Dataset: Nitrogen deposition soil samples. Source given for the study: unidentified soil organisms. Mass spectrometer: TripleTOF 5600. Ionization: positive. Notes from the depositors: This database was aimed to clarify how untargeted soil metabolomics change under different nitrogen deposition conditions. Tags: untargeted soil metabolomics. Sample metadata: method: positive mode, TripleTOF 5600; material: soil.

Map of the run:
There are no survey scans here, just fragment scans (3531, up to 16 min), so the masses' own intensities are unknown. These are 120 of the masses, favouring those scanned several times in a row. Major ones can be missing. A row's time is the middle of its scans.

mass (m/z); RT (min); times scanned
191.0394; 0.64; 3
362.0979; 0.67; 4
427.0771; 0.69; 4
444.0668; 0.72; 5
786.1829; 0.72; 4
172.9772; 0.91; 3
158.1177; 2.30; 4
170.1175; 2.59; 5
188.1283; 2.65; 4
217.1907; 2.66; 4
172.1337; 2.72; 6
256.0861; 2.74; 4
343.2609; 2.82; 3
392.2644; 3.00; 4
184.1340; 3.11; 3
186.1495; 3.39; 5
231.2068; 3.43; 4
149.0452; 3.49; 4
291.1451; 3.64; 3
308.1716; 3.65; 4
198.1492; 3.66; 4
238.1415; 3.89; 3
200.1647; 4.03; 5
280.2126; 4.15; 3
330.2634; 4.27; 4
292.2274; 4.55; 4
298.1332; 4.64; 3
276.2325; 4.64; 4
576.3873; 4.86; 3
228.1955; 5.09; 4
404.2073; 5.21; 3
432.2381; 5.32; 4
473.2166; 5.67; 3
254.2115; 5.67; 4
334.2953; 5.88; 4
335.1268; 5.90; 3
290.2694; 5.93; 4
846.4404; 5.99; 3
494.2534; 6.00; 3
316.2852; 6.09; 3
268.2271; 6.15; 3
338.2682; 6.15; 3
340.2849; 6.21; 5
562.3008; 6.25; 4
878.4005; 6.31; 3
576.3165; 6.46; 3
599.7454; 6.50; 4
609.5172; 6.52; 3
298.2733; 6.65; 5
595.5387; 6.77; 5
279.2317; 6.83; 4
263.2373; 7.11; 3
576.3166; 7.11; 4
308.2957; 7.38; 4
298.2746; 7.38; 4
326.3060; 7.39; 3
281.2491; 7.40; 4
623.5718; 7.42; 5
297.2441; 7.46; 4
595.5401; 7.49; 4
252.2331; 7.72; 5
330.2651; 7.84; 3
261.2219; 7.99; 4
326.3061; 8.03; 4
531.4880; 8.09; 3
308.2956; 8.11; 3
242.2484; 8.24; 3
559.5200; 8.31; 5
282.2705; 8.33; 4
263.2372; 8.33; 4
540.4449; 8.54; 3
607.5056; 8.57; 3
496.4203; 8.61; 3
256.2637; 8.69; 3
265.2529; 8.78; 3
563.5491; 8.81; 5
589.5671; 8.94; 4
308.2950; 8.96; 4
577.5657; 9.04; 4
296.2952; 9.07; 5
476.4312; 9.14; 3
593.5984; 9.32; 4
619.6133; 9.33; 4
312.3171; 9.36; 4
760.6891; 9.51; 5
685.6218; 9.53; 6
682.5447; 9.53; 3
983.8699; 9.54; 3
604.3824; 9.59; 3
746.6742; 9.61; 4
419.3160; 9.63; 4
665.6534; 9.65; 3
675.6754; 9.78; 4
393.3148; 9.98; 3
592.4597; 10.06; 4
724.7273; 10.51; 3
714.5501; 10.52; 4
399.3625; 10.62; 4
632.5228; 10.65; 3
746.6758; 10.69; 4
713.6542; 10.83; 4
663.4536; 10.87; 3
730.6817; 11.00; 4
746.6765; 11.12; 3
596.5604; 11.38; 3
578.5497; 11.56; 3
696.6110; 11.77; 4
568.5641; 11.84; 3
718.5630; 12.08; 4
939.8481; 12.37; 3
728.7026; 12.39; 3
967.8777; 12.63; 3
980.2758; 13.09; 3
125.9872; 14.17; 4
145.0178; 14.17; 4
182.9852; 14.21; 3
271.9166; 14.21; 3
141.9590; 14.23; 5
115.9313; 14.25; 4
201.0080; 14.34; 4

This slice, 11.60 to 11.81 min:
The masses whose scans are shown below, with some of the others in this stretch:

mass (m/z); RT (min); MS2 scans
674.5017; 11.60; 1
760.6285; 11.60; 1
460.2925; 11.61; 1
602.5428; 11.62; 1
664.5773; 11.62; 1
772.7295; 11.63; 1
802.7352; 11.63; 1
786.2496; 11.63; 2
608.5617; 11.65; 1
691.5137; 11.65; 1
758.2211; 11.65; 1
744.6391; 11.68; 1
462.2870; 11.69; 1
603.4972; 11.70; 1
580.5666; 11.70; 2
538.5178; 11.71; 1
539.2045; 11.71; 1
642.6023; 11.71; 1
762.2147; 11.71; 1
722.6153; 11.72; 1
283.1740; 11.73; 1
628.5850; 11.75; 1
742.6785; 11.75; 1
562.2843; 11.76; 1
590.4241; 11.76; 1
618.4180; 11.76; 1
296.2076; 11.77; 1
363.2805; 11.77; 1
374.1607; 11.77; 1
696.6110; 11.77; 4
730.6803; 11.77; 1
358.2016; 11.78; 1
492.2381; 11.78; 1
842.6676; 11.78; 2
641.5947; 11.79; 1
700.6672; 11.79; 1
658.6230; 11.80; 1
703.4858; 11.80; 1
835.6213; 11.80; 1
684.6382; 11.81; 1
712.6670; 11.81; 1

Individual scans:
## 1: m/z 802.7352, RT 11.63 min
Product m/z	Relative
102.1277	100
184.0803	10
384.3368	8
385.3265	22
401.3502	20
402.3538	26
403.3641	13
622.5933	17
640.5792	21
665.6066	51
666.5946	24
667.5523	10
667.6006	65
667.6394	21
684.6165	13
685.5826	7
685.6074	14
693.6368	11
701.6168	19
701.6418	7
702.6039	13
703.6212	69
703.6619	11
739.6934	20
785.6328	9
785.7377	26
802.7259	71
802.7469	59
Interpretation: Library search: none. Formula: undetermined. Small ions: 102.1277 C6H16N+.

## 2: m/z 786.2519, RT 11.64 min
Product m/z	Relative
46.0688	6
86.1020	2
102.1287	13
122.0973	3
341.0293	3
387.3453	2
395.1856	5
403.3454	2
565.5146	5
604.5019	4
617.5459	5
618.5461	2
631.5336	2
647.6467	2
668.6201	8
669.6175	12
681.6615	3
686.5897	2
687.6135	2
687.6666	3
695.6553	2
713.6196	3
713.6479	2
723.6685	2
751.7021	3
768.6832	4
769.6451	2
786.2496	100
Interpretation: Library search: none. Formula: undetermined. Small ions: 122.0973 C8H12N+, 102.1287 C6H16N+.

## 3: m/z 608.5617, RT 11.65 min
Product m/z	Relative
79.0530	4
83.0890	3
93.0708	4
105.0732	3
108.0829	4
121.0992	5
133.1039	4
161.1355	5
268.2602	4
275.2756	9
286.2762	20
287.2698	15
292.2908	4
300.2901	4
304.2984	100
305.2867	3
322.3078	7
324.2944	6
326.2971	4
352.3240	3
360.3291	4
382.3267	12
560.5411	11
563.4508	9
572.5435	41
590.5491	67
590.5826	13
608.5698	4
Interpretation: Probably Cer 38:2;O3, C38H73NO4, as [M+H]+.
Assigned peaks:
608.5698 C38H74NO4+ precursor
590.5491 C38H72NO3+ loss of H2O
572.5435 C38H70NO2+ loss of 2 H2O
560.5411 C37H70NO2+ loss of CH4O2
304.2984 C21H38N+
286.2762 C17H36NO2+
275.2756 C20H35+

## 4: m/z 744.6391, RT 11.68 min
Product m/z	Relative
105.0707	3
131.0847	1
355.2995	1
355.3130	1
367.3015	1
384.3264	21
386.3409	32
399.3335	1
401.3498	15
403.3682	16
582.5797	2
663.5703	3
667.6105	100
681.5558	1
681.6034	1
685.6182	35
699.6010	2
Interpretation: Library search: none. Tentative formulas, best first: C43H86NO8+, score 0.30.

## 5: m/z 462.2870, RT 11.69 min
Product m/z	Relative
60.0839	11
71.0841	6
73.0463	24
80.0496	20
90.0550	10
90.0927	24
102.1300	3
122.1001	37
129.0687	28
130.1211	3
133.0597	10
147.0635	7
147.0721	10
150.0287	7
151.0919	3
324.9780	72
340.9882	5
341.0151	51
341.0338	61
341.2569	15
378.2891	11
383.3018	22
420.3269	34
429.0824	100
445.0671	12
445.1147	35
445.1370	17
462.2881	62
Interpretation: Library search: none. Formula: undetermined. Small ions: 90.0927 C4H12NO+, 90.0550 C3H8NO2+, 80.0496 C5H6N+.

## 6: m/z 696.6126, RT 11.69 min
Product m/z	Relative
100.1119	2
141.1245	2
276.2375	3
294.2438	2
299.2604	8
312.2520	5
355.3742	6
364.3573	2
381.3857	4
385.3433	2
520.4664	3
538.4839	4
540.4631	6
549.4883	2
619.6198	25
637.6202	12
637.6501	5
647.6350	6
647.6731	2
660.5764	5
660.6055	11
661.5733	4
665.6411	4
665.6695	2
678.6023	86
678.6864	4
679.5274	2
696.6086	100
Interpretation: Likely inorganic or metal-containing ion.

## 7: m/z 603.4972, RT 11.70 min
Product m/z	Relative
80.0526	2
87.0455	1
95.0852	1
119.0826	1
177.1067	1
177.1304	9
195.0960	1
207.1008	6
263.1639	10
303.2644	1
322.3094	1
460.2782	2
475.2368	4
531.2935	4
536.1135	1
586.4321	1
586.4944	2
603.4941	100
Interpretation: Ion formula probably C36H68NaO5+. Another ion of the same compound would help confirm this.

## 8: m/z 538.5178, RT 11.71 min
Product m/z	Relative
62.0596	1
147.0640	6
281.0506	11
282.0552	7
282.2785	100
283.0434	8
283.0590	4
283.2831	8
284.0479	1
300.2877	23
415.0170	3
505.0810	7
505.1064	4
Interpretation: Composition C34H68NO3+; not identified further. A better scan would help confirm this.
Assigned peaks:
282.2785 C18H36NO+

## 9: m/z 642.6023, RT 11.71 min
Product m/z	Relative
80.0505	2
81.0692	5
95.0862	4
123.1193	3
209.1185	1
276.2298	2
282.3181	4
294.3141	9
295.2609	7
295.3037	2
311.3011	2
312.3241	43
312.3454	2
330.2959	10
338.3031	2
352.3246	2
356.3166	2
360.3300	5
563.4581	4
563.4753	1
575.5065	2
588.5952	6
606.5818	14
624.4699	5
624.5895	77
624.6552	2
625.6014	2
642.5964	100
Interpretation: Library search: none. Formula: undetermined. Mass differences fit H2O to 624.5895, 2 H2O to 606.5818.

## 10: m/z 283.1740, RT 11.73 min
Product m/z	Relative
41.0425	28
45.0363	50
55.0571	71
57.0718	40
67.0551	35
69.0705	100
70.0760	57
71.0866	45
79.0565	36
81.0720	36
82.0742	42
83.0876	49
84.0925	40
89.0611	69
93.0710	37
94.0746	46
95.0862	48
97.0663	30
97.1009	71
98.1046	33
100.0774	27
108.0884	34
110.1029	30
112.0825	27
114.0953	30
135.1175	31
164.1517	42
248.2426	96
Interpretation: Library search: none. Formula: undetermined. Small ions: 135.1175 C10H15+, 97.1009 C7H13+, 97.0663 C6H9O+, 95.0862 C7H11+, 93.0710 C7H9+, 89.0611 C4H9O2+, 71.0866 C5H11+, 69.0705 C5H9+, 67.0551 C5H7+. Possible markers: 89.0611 (polyethylene glycol unit).

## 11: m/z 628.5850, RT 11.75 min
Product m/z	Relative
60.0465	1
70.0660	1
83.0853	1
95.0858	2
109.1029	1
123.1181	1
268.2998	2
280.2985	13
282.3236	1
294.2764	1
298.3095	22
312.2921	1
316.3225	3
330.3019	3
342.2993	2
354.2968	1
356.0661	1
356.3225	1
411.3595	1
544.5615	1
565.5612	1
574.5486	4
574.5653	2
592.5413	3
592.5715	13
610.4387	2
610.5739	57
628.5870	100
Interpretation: [M+H]+ of Cer 38:0;O4, C38H77NO5.
Assigned peaks:
628.5870 C38H78NO5+ precursor
610.5739 C38H76NO4+ loss of H2O
592.5715 C38H74NO3+ loss of 2 H2O
342.2993 C20H40NO3+
330.3019 C19H40NO3+
316.3225 C19H42NO2+
298.3095 C19H40NO+
280.2985 C19H38N+

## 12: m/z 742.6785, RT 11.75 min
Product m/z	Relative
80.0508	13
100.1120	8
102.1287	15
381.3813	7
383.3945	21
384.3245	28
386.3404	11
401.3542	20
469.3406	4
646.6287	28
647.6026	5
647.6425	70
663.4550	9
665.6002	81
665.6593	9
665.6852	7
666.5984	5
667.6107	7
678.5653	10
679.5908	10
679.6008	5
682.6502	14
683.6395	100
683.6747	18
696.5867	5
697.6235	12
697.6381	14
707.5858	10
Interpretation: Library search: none. Formula: undetermined. Mass differences fit C2H7N to 697.6235. Small ions: 102.1287 C6H16N+, 100.1120 C6H14N+, 80.0508 C5H6N+.

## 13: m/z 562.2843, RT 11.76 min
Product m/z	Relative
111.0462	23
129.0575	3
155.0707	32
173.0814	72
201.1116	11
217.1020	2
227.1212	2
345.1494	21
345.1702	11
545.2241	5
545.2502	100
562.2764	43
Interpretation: Ion formula probably C26H44NO12+.

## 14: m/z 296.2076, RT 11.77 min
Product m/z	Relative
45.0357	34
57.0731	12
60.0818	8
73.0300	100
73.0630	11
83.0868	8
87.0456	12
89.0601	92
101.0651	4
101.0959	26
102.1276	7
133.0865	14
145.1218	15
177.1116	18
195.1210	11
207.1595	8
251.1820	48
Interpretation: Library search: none. Formula: undetermined. Small ions: 102.1276 C6H16N+, 89.0601 C4H9O2+, 83.0868 C6H11+, 60.0818 C3H10N+. Possible markers: 89.0601 (polyethylene glycol unit).

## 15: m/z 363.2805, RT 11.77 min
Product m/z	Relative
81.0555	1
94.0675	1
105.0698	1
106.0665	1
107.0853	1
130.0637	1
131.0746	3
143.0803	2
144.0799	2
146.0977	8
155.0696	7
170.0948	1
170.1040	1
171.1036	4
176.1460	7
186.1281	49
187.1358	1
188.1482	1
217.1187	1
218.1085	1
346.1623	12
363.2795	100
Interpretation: [M+H]+ of C25H34N2; a weak lead is Bis(2,6-diisopropylphenyl)carbodiimide, CC(C)c1cccc(C(C)C)c1N=C=Nc1c(C(C)C)cccc1C(C)C or something close to it.
Assigned peaks:
363.2795 C25H35N2+ precursor
186.1281 C13H16N+ loss of C12H19N
146.0977 C10H12N+
Chance of each structure for C25H34N2 [M+H]+:
Bis(2,6-diisopropylphenyl)carbodiimide, CC(C)c1cccc(C(C)C)c1N=C=Nc1c(C(C)C)cccc1C(C)C: 0.35
N,N'-bis[2,3-di(propan-2-yl)phenyl]methanediimine, CC(C)c1cccc(N=C=Nc2cccc(C(C)C)c2C(C)C)c1C(C)C: 0.04
CC(C)c1ccc(N=C=Nc2c(C(C)C)cccc2C(C)C)c(C(C)C)c1: 0.04
other: 0.57

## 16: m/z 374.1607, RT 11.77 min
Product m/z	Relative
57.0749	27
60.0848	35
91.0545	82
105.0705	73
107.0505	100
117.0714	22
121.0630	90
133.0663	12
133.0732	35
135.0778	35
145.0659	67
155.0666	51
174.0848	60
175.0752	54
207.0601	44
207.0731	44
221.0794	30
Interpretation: Ion formula probably C20H24NO6+.
Assigned peaks:
175.0752 C11H11O2+ loss of C9H13NO4
145.0659 C10H9O+
133.0663 C9H9O+
117.0714 C9H9+
107.0505 C7H7O+
105.0705 C8H9+
91.0545 C7H7+

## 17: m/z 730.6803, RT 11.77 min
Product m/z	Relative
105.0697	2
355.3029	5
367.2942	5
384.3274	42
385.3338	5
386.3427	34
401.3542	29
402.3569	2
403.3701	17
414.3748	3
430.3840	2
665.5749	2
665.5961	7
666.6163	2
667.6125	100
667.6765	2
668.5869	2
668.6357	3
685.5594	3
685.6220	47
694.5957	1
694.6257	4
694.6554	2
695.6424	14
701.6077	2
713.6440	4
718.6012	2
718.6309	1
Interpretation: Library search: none. Formula: undetermined. Mass differences fit H2O + NH3 to 695.6424, C2H7N to 685.6220.

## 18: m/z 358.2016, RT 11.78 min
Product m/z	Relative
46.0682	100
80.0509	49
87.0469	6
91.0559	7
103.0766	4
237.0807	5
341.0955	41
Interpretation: Ion formula probably C21H28NO4+.

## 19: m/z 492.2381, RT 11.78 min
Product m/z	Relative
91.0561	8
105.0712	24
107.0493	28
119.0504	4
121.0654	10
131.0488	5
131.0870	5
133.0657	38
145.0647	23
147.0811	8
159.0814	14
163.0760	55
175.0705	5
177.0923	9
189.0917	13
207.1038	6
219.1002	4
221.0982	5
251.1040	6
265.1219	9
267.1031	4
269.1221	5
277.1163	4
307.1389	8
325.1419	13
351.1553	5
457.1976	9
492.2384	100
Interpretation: Likely formula C29H30O6 ([M+NH4]+, ion C29H34NO6+).
Assigned peaks:
492.2384 C29H34NO6+ precursor
325.1419 C20H21O4+ loss of C9H13NO2
267.1031 C17H15O3+
265.1219 C18H17O2+
221.0982 C16H13O+
207.1038 C15H13N+•
189.0917 C12H13O2+
177.0923 C11H13O2+
163.0760 C10H11O2+
159.0814 C11H11O+
147.0811 C10H11O+
145.0647 C10H9O+
133.0657 C9H9O+
131.0870 C10H11+
131.0488 C9H7O+
121.0654 C8H9O+
119.0504 C8H7O+
107.0493 C7H7O+
105.0712 C8H9+
Chance of each structure for C29H30O6 [M+NH4]+:
c1ccc(OCC2CO2)c(Cc2cccc(Cc3ccccc3OCC3CO3)c2OCC2CO2)c1: 0.09
CC(c1ccc(OCC2CO2)cc1)(c1ccc(OCC2CO2)cc1)c1ccc(OCC2CO2)cc1: 0.06
c1cc(OCC2CO2)ccc1Cc1ccc(Cc2ccc(OCC3CO3)cc2)c(OCC2CO2)c1: 0.04
other: 0.81

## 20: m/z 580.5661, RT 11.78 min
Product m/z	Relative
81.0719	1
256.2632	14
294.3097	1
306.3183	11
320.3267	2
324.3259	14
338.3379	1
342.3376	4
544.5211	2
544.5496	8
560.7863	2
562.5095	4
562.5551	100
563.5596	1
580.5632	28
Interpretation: A weak lead: Cer 37:1;O2, C37H73NO3, [M+H]+.
Assigned peaks:
580.5632 C37H74NO3+ precursor
562.5551 C37H72NO2+ loss of H2O
544.5496 C37H70NO+ loss of 2 H2O
324.3259 C21H42NO+
306.3183 C21H40N+
256.2632 C16H34NO+

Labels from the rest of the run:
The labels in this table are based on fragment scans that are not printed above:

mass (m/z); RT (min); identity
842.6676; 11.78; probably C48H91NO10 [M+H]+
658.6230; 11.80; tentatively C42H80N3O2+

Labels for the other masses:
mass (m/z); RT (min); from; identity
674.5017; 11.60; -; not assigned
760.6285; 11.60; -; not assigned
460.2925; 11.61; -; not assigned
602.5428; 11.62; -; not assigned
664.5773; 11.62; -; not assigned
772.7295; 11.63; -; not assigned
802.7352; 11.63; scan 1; not assigned
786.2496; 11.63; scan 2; not assigned
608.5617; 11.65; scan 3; likely Cer 38:2;O3, C38H73NO4 [M+H]+
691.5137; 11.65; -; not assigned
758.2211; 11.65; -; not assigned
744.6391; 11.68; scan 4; not assigned
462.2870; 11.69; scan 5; not assigned
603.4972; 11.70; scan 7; tentatively C36H68NaO5+
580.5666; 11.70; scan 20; tentatively Cer 37:1;O2, C37H73NO3 [M+H]+
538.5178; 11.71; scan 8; probably C34H68NO3+
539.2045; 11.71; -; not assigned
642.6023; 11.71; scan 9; not assigned
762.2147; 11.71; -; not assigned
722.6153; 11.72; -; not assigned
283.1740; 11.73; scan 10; not assigned
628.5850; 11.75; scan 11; Cer 38:0;O4, C38H77NO5 [M+H]+
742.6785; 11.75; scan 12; not assigned
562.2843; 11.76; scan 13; tentatively C26H44NO12+
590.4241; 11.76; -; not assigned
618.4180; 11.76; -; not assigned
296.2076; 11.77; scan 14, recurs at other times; not assigned (perhaps background, or a peak's tail)
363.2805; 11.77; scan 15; tentatively Bis(2,6-diisopropylphenyl)carbodiimide or an isomer, C25H34N2 [M+H]+, usually a lab contaminant
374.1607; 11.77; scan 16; tentatively C20H24NO6+
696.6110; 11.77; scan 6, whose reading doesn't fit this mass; not assigned
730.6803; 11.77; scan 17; not assigned
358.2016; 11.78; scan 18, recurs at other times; tentatively C21H28NO4+ (perhaps background, or a peak's tail)
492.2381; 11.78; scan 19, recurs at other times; probably C29H30O6 [M+NH4]+ (perhaps background, or a peak's tail)
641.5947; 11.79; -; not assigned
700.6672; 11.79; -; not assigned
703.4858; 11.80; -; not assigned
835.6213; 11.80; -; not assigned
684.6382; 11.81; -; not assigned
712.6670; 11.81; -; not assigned